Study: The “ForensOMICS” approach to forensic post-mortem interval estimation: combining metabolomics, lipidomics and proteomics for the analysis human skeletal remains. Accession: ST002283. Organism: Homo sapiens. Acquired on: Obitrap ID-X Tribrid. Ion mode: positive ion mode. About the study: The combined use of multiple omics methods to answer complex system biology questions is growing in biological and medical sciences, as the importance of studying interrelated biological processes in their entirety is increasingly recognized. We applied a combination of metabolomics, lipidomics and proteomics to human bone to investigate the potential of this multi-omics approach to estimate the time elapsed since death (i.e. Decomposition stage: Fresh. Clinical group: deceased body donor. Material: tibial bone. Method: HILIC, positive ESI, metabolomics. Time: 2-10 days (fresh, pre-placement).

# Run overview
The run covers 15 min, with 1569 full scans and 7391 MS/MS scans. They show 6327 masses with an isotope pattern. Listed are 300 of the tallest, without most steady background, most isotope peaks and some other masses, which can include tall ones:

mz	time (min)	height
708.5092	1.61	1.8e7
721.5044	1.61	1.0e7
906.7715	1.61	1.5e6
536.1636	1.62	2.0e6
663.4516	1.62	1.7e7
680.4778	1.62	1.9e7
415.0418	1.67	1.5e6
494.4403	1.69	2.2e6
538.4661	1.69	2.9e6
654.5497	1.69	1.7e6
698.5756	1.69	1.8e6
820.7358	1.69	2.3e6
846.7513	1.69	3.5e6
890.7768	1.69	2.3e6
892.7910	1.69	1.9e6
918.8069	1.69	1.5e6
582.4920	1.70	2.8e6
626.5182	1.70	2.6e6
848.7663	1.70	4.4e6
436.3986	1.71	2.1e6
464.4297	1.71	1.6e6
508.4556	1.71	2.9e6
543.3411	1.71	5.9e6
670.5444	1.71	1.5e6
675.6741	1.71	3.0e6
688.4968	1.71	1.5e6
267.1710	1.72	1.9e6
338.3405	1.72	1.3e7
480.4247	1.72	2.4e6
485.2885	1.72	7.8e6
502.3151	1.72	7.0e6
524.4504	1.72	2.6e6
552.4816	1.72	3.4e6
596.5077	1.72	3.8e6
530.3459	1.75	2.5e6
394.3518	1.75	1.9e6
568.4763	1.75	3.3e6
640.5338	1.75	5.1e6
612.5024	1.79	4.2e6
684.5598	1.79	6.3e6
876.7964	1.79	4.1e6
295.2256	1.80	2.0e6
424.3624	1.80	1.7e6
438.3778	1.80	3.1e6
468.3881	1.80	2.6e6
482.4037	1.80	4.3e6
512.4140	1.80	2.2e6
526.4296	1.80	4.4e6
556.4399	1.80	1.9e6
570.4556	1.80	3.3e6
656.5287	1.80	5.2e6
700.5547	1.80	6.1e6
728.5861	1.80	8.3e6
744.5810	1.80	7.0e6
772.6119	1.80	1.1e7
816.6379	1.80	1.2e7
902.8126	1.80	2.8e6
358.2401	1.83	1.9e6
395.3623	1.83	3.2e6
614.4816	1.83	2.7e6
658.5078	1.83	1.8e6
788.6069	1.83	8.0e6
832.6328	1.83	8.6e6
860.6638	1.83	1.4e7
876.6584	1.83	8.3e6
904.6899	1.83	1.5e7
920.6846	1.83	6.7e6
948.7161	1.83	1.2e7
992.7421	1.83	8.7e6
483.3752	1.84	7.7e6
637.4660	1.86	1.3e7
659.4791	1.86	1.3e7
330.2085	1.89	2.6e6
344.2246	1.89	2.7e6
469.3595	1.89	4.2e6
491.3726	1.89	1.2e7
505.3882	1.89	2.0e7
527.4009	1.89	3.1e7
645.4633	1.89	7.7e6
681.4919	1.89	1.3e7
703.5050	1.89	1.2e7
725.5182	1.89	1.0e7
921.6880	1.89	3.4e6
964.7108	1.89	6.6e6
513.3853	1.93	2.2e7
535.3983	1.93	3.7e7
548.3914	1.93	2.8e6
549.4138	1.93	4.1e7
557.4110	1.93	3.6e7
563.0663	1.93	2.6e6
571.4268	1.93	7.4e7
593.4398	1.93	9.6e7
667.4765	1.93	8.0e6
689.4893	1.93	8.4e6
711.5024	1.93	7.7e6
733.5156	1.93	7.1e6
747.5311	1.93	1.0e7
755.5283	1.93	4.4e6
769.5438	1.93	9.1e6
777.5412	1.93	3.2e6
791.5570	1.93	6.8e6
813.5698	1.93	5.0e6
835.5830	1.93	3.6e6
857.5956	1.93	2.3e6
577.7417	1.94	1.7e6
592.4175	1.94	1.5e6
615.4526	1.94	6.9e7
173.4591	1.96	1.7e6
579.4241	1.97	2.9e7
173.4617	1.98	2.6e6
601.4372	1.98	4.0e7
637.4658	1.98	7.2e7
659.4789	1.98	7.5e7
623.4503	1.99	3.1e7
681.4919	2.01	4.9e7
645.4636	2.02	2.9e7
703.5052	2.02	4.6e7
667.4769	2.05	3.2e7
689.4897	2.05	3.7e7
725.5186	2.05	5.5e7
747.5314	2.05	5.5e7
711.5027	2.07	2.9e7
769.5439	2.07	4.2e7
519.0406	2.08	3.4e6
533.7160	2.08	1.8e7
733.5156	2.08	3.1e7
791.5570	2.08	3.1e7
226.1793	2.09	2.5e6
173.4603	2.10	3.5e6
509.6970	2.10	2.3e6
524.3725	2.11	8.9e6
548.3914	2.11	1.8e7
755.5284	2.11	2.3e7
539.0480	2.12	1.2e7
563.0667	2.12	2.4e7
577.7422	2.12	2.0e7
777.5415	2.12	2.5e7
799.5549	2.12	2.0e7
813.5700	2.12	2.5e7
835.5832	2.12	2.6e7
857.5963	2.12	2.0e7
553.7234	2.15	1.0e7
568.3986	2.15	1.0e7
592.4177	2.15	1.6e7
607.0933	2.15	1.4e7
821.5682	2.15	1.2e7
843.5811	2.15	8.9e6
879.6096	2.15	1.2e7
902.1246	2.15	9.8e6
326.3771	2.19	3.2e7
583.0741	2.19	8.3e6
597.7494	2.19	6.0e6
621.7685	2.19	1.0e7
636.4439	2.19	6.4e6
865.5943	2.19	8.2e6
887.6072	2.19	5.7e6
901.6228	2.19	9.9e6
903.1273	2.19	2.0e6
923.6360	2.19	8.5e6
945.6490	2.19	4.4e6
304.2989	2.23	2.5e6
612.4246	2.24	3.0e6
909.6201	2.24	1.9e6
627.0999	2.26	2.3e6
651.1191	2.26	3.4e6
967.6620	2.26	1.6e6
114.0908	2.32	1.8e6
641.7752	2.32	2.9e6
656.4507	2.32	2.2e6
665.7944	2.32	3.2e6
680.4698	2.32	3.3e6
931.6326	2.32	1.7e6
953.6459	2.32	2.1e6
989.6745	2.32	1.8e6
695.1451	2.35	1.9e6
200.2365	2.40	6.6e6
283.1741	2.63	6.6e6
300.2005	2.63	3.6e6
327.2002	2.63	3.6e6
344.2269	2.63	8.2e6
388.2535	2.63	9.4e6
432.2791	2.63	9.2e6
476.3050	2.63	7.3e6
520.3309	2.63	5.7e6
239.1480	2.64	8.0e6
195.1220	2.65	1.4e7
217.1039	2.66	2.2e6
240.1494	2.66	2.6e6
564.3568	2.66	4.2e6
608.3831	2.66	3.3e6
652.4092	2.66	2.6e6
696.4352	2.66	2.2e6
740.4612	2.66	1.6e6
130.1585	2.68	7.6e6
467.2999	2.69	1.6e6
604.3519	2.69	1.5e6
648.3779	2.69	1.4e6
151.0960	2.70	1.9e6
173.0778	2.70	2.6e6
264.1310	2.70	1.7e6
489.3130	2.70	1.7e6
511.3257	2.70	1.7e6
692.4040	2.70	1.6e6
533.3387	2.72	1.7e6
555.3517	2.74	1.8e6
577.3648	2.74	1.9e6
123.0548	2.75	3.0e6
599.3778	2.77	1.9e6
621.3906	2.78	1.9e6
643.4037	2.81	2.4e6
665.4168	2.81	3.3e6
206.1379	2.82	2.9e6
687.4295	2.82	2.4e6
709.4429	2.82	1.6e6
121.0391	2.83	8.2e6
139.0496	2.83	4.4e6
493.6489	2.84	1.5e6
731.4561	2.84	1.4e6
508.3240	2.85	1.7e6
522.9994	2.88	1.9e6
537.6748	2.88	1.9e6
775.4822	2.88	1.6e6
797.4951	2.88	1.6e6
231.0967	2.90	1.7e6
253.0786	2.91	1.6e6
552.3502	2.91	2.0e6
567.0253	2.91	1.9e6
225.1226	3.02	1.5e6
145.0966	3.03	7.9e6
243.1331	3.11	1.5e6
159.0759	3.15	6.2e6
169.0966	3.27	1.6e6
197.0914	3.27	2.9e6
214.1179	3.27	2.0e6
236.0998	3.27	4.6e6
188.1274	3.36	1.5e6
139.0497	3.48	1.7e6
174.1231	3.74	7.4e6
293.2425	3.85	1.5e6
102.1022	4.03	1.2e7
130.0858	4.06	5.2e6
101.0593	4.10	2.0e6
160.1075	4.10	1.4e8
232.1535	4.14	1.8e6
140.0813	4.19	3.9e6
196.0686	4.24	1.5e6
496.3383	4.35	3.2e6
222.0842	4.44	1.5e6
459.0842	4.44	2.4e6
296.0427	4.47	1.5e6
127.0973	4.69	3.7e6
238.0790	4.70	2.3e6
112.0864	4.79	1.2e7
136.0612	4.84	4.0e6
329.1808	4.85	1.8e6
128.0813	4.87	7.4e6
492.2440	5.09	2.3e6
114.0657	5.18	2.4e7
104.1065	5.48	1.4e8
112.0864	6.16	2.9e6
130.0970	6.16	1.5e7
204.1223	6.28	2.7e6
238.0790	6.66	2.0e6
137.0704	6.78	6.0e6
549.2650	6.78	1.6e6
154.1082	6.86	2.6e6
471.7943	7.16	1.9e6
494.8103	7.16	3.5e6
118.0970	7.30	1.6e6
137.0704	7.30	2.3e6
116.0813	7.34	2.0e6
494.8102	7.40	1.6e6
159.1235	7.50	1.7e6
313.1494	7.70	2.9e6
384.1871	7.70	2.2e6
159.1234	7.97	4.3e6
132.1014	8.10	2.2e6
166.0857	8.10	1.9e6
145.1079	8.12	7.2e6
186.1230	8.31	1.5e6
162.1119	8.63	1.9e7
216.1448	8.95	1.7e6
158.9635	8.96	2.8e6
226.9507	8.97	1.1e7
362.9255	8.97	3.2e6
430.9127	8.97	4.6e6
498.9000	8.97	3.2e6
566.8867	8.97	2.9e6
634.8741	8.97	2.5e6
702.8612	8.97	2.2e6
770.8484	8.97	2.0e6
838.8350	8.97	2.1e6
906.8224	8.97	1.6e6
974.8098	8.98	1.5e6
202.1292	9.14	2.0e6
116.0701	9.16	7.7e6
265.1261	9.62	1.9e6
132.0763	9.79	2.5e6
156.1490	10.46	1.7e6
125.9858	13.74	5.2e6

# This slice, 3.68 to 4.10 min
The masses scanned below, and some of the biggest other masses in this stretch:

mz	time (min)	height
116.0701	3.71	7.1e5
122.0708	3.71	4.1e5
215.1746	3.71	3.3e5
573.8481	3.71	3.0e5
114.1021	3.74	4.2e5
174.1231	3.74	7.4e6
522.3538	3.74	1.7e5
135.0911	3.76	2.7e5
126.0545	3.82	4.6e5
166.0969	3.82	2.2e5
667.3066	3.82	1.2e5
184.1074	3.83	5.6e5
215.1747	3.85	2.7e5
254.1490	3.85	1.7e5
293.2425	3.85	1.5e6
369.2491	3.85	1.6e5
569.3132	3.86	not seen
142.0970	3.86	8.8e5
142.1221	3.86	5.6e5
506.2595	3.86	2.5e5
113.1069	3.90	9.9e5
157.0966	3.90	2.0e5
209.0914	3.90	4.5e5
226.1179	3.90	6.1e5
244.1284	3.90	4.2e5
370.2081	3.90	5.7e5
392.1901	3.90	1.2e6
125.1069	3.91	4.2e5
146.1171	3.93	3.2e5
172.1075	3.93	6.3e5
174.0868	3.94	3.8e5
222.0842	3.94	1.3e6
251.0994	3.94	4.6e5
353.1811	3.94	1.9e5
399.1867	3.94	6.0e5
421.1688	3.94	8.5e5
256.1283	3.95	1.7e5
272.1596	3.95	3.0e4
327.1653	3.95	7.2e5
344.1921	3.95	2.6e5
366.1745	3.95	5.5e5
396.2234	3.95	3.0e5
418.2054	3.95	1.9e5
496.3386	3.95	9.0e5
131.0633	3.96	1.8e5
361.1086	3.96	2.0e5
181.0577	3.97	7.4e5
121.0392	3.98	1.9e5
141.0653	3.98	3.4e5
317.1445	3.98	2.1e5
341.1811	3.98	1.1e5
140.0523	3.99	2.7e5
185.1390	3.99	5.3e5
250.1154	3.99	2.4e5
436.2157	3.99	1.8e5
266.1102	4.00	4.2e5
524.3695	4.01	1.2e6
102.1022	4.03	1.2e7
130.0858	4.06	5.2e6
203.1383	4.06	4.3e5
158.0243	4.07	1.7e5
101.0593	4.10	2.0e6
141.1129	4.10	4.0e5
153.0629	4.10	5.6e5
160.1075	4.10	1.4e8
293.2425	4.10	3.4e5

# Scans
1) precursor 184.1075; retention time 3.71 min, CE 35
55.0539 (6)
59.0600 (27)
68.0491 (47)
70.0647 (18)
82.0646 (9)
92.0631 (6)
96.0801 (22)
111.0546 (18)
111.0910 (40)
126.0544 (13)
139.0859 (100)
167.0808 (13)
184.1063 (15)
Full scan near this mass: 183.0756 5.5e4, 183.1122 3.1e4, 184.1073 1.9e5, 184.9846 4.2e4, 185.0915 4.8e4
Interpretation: Likely formula C8H13N3O2 ([M+H]+, ion C8H14N3O2+).
Peak formulas, by exact mass:
- m/z 55.0539 C4H7+
- m/z 59.0600 C2H7N2+
- m/z 68.0491 C4H6N+
- m/z 70.0647 C4H8N+
- m/z 82.0646 C5H8N+
- m/z 96.0801 C6H10N+ (loss of C2H4N2O2)
- m/z 111.0546 C5H7N2O+ (loss of C3H7NO)
- m/z 111.0910 C6H11N2+ (loss of C2H3NO2)
- m/z 126.0544 C6H8NO2+ (loss of C2H6N2)
- m/z 139.0859 C7H11N2O+ (loss of CH3NO)
- m/z 167.0808 C8H11N2O2+ (loss of NH3)
- m/z 184.1063 precursor

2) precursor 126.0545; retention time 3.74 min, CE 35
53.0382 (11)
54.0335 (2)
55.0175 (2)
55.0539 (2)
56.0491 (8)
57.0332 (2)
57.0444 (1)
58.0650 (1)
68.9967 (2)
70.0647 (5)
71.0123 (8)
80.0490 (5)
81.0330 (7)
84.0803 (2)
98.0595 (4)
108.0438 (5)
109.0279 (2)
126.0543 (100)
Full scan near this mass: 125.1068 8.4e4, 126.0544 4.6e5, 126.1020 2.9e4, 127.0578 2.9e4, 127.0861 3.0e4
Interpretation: Composition C6H8NO2+; not identified further. May be an in-source fragment.
Peak formulas, by exact mass:
- m/z 53.0382 C4H5+ (loss of C2H3NO2)
- m/z 54.0335 C3H4N+ (loss of C3H4O2)
- m/z 55.0175 C3H3O+ (loss of C3H5NO)
- m/z 55.0539 C4H7+ (loss of C2HNO2)
- m/z 56.0491 C3H6N+ (loss of C3H2O2)
- m/z 57.0332 C3H5O+ (loss of C3H3NO)
- m/z 68.9967 C3HO2+ (loss of C3H7N)
- m/z 70.0647 C4H8N+ (loss of C2O2)
- m/z 71.0123 C3H3O2+ (loss of C3H5N)
- m/z 80.0490 C5H6N+ (loss of CH2O2)
- m/z 81.0330 C5H5O+ (loss of CH3NO)
- m/z 98.0595 C5H8NO+ (loss of CO)
- m/z 108.0438 C6H6NO+ (loss of H2O)
- m/z 109.0279 C6H5O2+ (loss of NH3)
- m/z 126.0543 precursor

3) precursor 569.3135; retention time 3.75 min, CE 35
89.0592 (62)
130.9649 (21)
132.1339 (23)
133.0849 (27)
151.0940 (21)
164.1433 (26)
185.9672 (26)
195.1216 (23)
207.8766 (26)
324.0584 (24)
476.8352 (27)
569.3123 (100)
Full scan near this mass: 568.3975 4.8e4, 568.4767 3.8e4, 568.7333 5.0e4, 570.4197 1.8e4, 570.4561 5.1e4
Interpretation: Ion formula probably C24H50NaO13+. This scan alone may not settle the call.

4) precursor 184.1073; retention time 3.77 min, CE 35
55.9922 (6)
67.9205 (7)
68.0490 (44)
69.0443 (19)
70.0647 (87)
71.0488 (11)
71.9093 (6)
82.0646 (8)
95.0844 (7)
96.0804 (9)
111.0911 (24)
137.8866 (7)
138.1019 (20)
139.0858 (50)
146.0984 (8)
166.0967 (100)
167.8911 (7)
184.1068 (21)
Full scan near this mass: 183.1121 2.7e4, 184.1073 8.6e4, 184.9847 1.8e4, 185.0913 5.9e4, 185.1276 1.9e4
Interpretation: Composition C8H14N3O2+; not identified further.
Peak formulas, by exact mass:
- m/z 68.0490 C4H6N+
- m/z 69.0443 C3H5N2+
- m/z 70.0647 C4H8N+
- m/z 71.0488 C4H7O+
- m/z 82.0646 C5H8N+
- m/z 95.0844 C7H11+ (loss of CH3N3O2)
- m/z 96.0804 C6H10N+ (loss of C2H4N2O2)
- m/z 111.0911 C6H11N2+ (loss of C2H3NO2)
- m/z 138.1019 C7H12N3+ (loss of CH2O2)
- m/z 139.0858 C7H11N2O+ (loss of CH3NO)
- m/z 166.0967 C8H12N3O+ (loss of H2O)
- m/z 184.1068 precursor

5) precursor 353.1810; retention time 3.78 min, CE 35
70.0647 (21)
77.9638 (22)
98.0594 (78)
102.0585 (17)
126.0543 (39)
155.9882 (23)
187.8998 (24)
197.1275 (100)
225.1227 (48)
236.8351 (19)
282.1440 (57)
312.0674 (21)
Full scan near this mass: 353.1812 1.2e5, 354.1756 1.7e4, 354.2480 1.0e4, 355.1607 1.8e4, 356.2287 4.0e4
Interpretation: Tentative formulas, best first: C16H25N4O5+, score 0.35. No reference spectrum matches.

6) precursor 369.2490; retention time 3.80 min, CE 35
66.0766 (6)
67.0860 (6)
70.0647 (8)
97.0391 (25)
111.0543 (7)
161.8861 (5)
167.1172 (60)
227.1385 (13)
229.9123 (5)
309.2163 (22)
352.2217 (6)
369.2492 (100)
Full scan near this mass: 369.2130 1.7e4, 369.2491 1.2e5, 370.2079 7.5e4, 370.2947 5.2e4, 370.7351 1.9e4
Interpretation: Neutral losses: NH3 to 352.2217. Tentative formulas, best first: C18H33N4O4+, score 0.71. The first would be C18H32N4O4 as [M+H]+. Assuming C18H33N4O4+: assigned ions: 352.2217 C18H30N3O4+, 309.2163 C17H29N2O3+, 227.1385 C11H19N2O3+, 167.1172 C9H15N2O+, 111.0543 C5H7N2O+, 97.0391 C4H5N2O+, 70.0647 C4H8N+. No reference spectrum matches.

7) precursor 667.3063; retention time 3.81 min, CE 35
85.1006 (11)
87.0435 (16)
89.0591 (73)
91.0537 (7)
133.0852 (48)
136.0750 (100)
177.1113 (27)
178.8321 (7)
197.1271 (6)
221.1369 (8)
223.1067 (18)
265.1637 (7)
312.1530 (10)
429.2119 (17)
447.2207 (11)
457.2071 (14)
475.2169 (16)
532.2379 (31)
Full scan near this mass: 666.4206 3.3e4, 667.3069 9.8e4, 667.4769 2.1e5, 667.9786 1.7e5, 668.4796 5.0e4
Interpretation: Ion formula probably C28H48N6NaO9S+. The call may need more than this one scan. The spectrum may be mixed.
Peak formulas, by exact mass:
- m/z 85.1006 C6H13+
- m/z 87.0435 C4H7O2+
- m/z 89.0591 C4H9O2+
- m/z 91.0537 C7H7+
- m/z 133.0852 C6H13O3+
- m/z 136.0750 C8H10NO+
- m/z 177.1113 C8H17O4+
- m/z 197.1271 C10H17N2O2+
- m/z 223.1067 C11H15N2O3+
- m/z 312.1530 C14H22N3O5+
- m/z 532.2379 C20H39N5NaO8S+

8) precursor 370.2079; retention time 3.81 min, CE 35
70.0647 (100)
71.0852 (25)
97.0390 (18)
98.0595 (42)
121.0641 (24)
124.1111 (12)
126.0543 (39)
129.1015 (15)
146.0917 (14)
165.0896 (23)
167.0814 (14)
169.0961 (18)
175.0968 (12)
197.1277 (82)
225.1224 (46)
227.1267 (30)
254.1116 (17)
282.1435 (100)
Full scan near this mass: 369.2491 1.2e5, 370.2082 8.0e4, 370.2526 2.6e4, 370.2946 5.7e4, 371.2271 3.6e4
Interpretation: Formula: undetermined. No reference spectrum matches. The spectrum may be mixed.

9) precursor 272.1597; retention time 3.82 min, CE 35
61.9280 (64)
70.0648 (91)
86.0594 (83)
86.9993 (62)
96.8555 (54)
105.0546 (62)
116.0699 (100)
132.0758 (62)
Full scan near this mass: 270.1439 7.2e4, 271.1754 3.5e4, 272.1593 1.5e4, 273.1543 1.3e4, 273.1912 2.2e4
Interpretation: Ion formula probably C12H22N3O4+. This ion alone may not settle the call.
Peak formulas, by exact mass:
- m/z 70.0648 C4H8N+
- m/z 86.0594 C4H8NO+
- m/z 105.0546 C4H9O3+
- m/z 116.0699 C5H10NO2+
- m/z 132.0758 C4H10N3O2+

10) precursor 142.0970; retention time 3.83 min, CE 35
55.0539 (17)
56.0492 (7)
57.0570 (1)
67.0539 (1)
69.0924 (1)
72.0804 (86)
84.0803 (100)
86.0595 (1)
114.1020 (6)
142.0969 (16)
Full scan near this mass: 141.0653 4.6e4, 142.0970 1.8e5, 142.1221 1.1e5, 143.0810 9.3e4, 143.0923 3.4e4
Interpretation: Likely formula C6H11N3O ([M+H]+, ion C6H12N3O+).
Possible structures for C6H11N3O [M+H]+ (probability):
- 2-amino-4-propan-2-yl-1,4-dihydroimidazol-5-one, CC(C)C1N=C(N)NC1=O (4%)
- 2-amino-4-propyl-1,4-dihydroimidazol-5-one, CCCC1N=C(N)NC1=O (3%)
- 4-amino-5-ethyl-5-methyl-1H-imidazol-2-one, CCC1(C)NC(=O)N=C1N (3%)
- 2-amino-4-ethyl-4-methyl-1H-imidazol-5-one, CCC1(C)N=C(N)NC1=O (3%)
- none of these (87%)
Peak formulas, by exact mass:
- m/z 55.0539 C4H7+ (loss of C2H5N3O)
- m/z 56.0492 C3H6N+ (loss of C3H6N2O)
- m/z 72.0804 C4H10N+ (loss of C2H2N2O)
- m/z 84.0803 C5H10N+ (loss of CH2N2O)
- m/z 114.1020 C5H12N3+ (loss of CO)
- m/z 142.0969 precursor

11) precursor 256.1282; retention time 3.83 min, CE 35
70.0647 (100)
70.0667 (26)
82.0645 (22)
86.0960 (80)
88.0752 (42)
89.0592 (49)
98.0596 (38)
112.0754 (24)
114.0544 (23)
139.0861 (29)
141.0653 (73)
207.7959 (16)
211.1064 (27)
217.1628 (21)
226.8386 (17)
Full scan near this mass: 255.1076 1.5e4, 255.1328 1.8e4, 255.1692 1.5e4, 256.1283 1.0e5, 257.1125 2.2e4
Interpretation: Likely formula C11H17N3O4 ([M+H]+, ion C11H18N3O4+).
Peak formulas, by exact mass:
- m/z 70.0647 C4H8N+
- m/z 82.0645 C5H8N+
- m/z 86.0960 C5H12N+
- m/z 88.0752 C4H10NO+
- m/z 89.0592 C4H9O2+
- m/z 98.0596 C5H8NO+
- m/z 112.0754 C6H10NO+
- m/z 114.0544 C5H8NO2+
- m/z 139.0861 C7H11N2O+
- m/z 141.0653 C6H9N2O2+
- m/z 211.1064 C10H15N2O3+ (loss of CH3NO)

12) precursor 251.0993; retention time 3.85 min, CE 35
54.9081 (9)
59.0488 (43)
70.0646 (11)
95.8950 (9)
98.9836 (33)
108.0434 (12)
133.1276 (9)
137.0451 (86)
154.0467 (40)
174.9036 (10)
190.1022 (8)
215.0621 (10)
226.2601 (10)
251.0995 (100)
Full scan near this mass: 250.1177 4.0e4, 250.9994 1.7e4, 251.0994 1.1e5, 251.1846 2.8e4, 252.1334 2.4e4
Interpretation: Composition C10H16N2NaO4+; not identified further. This ion alone may not settle the call.

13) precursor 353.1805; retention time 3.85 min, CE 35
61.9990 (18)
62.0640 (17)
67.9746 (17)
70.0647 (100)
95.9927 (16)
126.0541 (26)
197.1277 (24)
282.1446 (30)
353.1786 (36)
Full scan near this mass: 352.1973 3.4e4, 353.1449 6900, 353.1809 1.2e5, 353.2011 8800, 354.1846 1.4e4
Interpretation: Tentative formulas, best first: C16H25N4O5+, score 0.61. The first would be C16H24N4O5 as [M+H]+. Assuming C16H25N4O5+: fragments: 197.1277 C10H17N2O2+, 126.0541 C6H8NO2+, 70.0647 C4H8N+. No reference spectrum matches.

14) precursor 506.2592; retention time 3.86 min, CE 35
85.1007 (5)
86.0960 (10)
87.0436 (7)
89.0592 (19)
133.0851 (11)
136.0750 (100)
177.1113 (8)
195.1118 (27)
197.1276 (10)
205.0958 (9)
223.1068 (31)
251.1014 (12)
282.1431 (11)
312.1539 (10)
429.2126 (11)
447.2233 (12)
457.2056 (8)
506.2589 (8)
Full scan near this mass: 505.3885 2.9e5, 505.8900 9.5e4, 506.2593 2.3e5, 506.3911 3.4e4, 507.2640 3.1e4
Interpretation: Ion formula probably C24H36N5O7+.
Peak formulas, by exact mass:
- m/z 85.1007 C6H13+
- m/z 86.0960 C5H12N+
- m/z 87.0436 C4H7O2+
- m/z 136.0750 C8H10NO+
- m/z 195.1118 C10H15N2O2+
- m/z 197.1276 C10H17N2O2+
- m/z 205.0958 C11H13N2O2+
- m/z 223.1068 C11H15N2O3+
- m/z 251.1014 C12H15N2O4+
- m/z 282.1431 C13H20N3O4+
- m/z 312.1539 C14H22N3O5+
- m/z 457.2056 C23H29N4O6+
- m/z 506.2589 precursor

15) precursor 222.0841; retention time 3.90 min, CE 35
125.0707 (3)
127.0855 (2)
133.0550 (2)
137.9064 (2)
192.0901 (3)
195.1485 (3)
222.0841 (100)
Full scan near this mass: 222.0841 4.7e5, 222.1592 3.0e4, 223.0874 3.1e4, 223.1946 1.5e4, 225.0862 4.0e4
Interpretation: Composition C8H13N3NaO3+; not identified further. This ion alone may not settle the call.

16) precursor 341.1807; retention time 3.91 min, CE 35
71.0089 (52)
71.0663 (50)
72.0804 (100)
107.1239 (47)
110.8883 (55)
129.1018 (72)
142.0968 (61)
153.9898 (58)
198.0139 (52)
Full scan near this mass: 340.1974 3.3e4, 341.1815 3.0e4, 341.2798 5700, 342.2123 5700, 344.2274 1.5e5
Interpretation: Ion formula probably C15H25N4O5+. This ion alone may not settle the call.
Peak formulas, by exact mass:
- m/z 72.0804 C4H10N+
- m/z 129.1018 C6H13N2O+
- m/z 142.0968 C6H12N3O+
- m/z 198.0139 C6H4N3O5+

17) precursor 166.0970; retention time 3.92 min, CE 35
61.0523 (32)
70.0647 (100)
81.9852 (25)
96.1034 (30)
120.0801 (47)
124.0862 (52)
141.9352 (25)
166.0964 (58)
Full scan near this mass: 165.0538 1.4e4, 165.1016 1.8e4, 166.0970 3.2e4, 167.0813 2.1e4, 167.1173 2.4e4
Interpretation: This mass peaks at the same time as that of scan 1, and together they fit one molecule, C8H13N3O2, as [M+H]+ there and [M+H-H2O]+ here. The ion is then C8H12N3O+.
Peak formulas, by exact mass:
- m/z 70.0647 C4H8N+ (loss of C4H4N2O)
- m/z 124.0862 C6H10N3+ (loss of C2H2O)
- m/z 166.0964 precursor

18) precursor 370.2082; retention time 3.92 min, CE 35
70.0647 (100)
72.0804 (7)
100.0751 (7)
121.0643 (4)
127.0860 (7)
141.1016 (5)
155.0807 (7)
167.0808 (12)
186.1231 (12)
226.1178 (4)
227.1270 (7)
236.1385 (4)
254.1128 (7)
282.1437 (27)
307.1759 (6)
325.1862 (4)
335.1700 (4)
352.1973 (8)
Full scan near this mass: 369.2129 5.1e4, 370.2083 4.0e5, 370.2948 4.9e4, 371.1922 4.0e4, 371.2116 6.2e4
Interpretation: Formula: undetermined. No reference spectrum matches.

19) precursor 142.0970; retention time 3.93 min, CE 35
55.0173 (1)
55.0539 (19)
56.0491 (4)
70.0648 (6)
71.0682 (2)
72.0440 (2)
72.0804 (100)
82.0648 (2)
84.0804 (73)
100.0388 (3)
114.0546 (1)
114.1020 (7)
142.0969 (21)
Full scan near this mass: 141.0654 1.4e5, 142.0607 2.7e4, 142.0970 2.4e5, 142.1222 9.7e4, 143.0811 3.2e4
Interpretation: Likely formula C6H11N3O ([M+H]+, ion C6H12N3O+).
Possible structures for C6H11N3O [M+H]+ (probability):
- 2-amino-4-propan-2-yl-1,4-dihydroimidazol-5-one, CC(C)C1N=C(N)NC1=O (4%)
- 2-amino-4-propyl-1,4-dihydroimidazol-5-one, CCCC1N=C(N)NC1=O (3%)
- 4-amino-5-ethyl-5-methyl-1H-imidazol-2-one, CCC1(C)NC(=O)N=C1N (3%)
- 2-amino-4-ethyl-4-methyl-1H-imidazol-5-one, CCC1(C)N=C(N)NC1=O (3%)
- none of these (87%)
Peak formulas, by exact mass:
- m/z 55.0539 C4H7+ (loss of C2H5N3O)
- m/z 56.0491 C3H6N+ (loss of C3H6N2O)
- m/z 70.0648 C4H8N+ (loss of C2H4N2O)
- m/z 72.0804 C4H10N+ (loss of C2H2N2O)
- m/z 84.0804 C5H10N+ (loss of CH2N2O)
- m/z 114.1020 C5H12N3+ (loss of CO)
- m/z 142.0969 precursor

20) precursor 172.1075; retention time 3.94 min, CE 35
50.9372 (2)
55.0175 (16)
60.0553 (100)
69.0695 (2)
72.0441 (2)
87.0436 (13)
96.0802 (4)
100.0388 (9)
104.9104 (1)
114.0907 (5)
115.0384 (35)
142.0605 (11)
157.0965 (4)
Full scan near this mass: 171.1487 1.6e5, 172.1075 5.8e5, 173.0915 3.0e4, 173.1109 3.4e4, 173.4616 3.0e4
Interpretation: Likely formula C7H13N3O2 ([M+H]+, ion C7H14N3O2+).
Peak formulas, by exact mass:
- m/z 55.0175 C3H3O+
- m/z 87.0436 C4H7O2+ (loss of C3H7N3)
- m/z 96.0802 C6H10N+ (loss of CH4N2O2)
- m/z 100.0388 C4H6NO2+ (loss of C3H8N2)
- m/z 114.0907 C6H12NO+ (loss of CH2N2O)
- m/z 142.0605 C5H8N3O2+ (loss of C2H6)

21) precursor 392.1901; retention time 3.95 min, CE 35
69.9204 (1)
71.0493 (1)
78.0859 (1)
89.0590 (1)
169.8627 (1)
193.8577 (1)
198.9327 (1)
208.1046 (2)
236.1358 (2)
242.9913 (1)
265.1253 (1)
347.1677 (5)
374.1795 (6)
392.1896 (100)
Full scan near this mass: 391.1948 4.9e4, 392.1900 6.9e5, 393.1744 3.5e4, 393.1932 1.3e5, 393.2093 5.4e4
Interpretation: Ion formula probably C16H27N5NaO5+.
Peak formulas, by exact mass:
- m/z 71.0493 C4H7O+
- m/z 89.0590 C4H9O2+
- m/z 208.1046 C8H15N3NaO2+
- m/z 236.1358 C10H19N3NaO2+
- m/z 265.1253 C10H18N4NaO3+
- m/z 347.1677 C15H24N4NaO4+ (loss of CH3NO)
- m/z 392.1896 precursor

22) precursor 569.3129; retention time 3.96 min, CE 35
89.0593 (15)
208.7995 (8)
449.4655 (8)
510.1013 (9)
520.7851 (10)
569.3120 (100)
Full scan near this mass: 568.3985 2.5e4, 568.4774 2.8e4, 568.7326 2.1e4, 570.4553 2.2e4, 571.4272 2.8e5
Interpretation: Ion formula probably C24H50NaO13+. This scan alone may not settle the call.

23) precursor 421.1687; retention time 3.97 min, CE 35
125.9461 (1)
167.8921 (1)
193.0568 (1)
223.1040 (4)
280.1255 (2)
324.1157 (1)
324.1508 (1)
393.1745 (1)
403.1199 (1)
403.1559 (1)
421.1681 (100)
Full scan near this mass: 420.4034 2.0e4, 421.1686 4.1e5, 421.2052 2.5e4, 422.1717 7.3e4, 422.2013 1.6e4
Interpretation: Likely formula C17H26N4O7 ([M+Na]+, ion C17H26N4NaO7+). This ion alone may not settle the call.
Peak formulas, by exact mass:
- m/z 193.0568 C7H10N2NaO3+
- m/z 223.1040 C9H16N2NaO3+
- m/z 280.1255 C11H19N3NaO4+
- m/z 324.1157 C12H19N3NaO6+ (loss of C5H7NO)
- m/z 324.1508 C13H23N3NaO5+ (loss of C4H3NO2)
- m/z 403.1559 C17H24N4NaO6+ (loss of H2O)
- m/z 421.1681 precursor

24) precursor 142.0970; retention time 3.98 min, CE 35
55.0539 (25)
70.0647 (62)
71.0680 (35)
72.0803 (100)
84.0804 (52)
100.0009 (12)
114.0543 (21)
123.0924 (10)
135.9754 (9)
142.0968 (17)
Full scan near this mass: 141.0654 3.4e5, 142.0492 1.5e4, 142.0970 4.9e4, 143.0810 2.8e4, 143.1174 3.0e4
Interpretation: Likely formula C6H11N3O ([M+H]+, ion C6H12N3O+). This scan alone may not settle the call.
Possible structures for C6H11N3O [M+H]+ (probability):
- 1-oxa-2,8,10-triazaspiro[4.5]dec-2-ene, C1=NOC2(C1)CCNCN2 (25%)
- 2-(dimethylamino)-1H-pyrimidin-2-ol, CN(C)C1(O)N=CC=CN1 (4%)
- none of these (71%)
Peak formulas, by exact mass:
- m/z 55.0539 C4H7+ (loss of C2H5N3O)
- m/z 70.0647 C4H8N+ (loss of C2H4N2O)
- m/z 72.0803 C4H10N+ (loss of C2H2N2O)
- m/z 84.0804 C5H10N+ (loss of CH2N2O)
- m/z 142.0968 precursor

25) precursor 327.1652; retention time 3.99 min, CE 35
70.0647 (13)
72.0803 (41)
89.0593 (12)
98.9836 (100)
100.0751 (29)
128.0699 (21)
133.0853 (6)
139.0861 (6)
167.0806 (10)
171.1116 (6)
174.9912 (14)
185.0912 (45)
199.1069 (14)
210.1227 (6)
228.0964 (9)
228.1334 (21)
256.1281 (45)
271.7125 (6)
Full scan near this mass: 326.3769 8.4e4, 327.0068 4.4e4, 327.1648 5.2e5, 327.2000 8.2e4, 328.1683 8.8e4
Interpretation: Formula: undetermined. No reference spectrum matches.

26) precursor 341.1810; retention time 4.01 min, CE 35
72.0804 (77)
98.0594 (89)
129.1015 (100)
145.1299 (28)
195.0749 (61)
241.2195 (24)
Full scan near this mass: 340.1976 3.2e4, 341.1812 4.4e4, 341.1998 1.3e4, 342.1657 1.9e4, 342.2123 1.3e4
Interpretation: Ion formula probably C15H25N4O5+. This ion alone may not settle the call.
Peak formulas, by exact mass:
- m/z 72.0804 C4H10N+
- m/z 98.0594 C5H8NO+
- m/z 129.1015 C6H13N2O+
- m/z 195.0749 C9H11N2O3+

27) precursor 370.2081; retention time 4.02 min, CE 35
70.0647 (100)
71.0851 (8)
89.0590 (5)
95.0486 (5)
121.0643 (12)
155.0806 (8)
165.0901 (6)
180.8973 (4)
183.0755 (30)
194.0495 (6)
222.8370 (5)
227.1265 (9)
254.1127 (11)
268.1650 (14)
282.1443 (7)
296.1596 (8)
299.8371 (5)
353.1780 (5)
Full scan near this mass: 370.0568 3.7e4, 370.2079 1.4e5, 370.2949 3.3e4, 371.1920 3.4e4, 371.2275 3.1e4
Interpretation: Formula: undetermined. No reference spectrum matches.

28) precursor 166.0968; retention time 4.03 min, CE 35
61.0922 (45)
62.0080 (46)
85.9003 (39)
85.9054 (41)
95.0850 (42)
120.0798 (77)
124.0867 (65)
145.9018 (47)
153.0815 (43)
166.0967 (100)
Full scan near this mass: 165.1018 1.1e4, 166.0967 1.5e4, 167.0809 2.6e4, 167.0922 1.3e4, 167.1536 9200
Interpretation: This mass peaks at the same time as that of scan 1, and together they fit one molecule, C8H13N3O2, as [M+H]+ there and [M+H-H2O]+ here. The ion is then C8H12N3O+.

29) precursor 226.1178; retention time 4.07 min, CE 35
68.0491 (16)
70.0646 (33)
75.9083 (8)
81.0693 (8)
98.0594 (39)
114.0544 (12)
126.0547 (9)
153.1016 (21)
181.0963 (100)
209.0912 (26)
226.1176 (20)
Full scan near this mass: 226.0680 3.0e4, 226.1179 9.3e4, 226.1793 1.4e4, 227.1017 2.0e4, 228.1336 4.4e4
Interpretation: Likely formula C10H15N3O3 ([M+H]+, ion C10H16N3O3+). Likely class: Carboxylic acids and derivatives.
Peak formulas, by exact mass:
- m/z 68.0491 C4H6N+
- m/z 70.0646 C4H8N+
- m/z 81.0693 C6H9+
- m/z 98.0594 C5H8NO+
- m/z 114.0544 C5H8NO2+
- m/z 126.0547 C6H8NO2+
- m/z 153.1016 C8H13N2O+ (loss of C2H3NO2)
- m/z 181.0963 C9H13N2O2+ (loss of CH3NO)
- m/z 209.0912 C10H13N2O3+ (loss of NH3)
- m/z 226.1176 precursor

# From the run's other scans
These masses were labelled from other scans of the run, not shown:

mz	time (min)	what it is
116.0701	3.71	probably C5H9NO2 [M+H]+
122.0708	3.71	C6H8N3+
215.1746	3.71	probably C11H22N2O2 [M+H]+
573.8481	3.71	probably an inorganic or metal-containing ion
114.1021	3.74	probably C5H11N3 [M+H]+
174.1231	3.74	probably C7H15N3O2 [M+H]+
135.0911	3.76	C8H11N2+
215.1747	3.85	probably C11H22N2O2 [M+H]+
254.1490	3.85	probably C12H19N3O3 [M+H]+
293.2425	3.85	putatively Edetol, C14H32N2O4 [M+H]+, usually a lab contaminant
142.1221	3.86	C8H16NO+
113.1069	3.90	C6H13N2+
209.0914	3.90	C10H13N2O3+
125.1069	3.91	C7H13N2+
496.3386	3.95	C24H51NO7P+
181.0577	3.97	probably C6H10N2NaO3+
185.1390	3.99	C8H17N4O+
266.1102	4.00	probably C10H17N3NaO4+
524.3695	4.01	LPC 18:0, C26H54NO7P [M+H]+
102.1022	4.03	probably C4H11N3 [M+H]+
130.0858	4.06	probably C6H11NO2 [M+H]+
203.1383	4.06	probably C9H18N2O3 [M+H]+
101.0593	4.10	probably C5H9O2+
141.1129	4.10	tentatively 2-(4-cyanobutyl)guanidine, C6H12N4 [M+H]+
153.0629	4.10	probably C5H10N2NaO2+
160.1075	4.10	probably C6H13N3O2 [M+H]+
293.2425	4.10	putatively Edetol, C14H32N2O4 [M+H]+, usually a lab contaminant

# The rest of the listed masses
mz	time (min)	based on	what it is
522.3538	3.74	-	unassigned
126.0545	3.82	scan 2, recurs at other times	C6H8NO2+ (perhaps background, or a peak's tail)
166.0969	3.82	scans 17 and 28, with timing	probably [M+H-H2O]+ of the molecule that gives 184.1074 (C8H13N3O2)
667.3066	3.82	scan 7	tentatively C28H48N6NaO9S+ (the spectrum may be mixed)
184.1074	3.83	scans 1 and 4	probably C8H13N3O2 [M+H]+
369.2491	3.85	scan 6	unassigned
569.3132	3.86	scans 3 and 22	tentatively C24H50NaO13+ (not in the survey scan, so doubtful)
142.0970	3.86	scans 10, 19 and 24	probably C6H11N3O [M+H]+
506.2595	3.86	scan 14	tentatively C24H36N5O7+
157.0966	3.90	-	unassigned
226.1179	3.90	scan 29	probably C10H15N3O3 [M+H]+
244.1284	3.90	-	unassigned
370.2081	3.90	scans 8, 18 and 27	unassigned
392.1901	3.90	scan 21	tentatively C16H27N5NaO5+
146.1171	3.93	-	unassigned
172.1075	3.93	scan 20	probably C7H13N3O2 [M+H]+
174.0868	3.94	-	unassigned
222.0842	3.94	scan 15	probably C8H13N3NaO3+
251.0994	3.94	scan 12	probably C10H16N2NaO4+
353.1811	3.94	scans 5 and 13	unassigned
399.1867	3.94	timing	probably [M+H]+ of the molecule that gives 421.1688 (C17H26N4O7)
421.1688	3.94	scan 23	probably C17H26N4O7 [M+Na]+
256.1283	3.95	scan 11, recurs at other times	probably C11H17N3O4 [M+H]+ (perhaps background, or a peak's tail)
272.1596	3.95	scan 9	tentatively C12H22N3O4+
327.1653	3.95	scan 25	unassigned
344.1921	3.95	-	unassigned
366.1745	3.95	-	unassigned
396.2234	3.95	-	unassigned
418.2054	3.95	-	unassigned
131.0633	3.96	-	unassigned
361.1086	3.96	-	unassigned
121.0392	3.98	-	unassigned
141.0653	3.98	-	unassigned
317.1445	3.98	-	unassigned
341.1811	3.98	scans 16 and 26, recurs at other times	tentatively C15H25N4O5+ (perhaps background, or a peak's tail)
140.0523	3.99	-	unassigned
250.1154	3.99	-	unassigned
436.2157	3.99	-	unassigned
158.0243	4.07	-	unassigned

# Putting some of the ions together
- At 3.83 min, 2 masses probably come from one molecule, C8H13N3O2: 184.1074 [M+H]+ and 166.0969 [M+H-H2O]+.
- At 3.94 min, 2 masses probably come from one molecule, C17H26N4O7: 421.1688 [M+Na]+ and 399.1867 [M+H]+.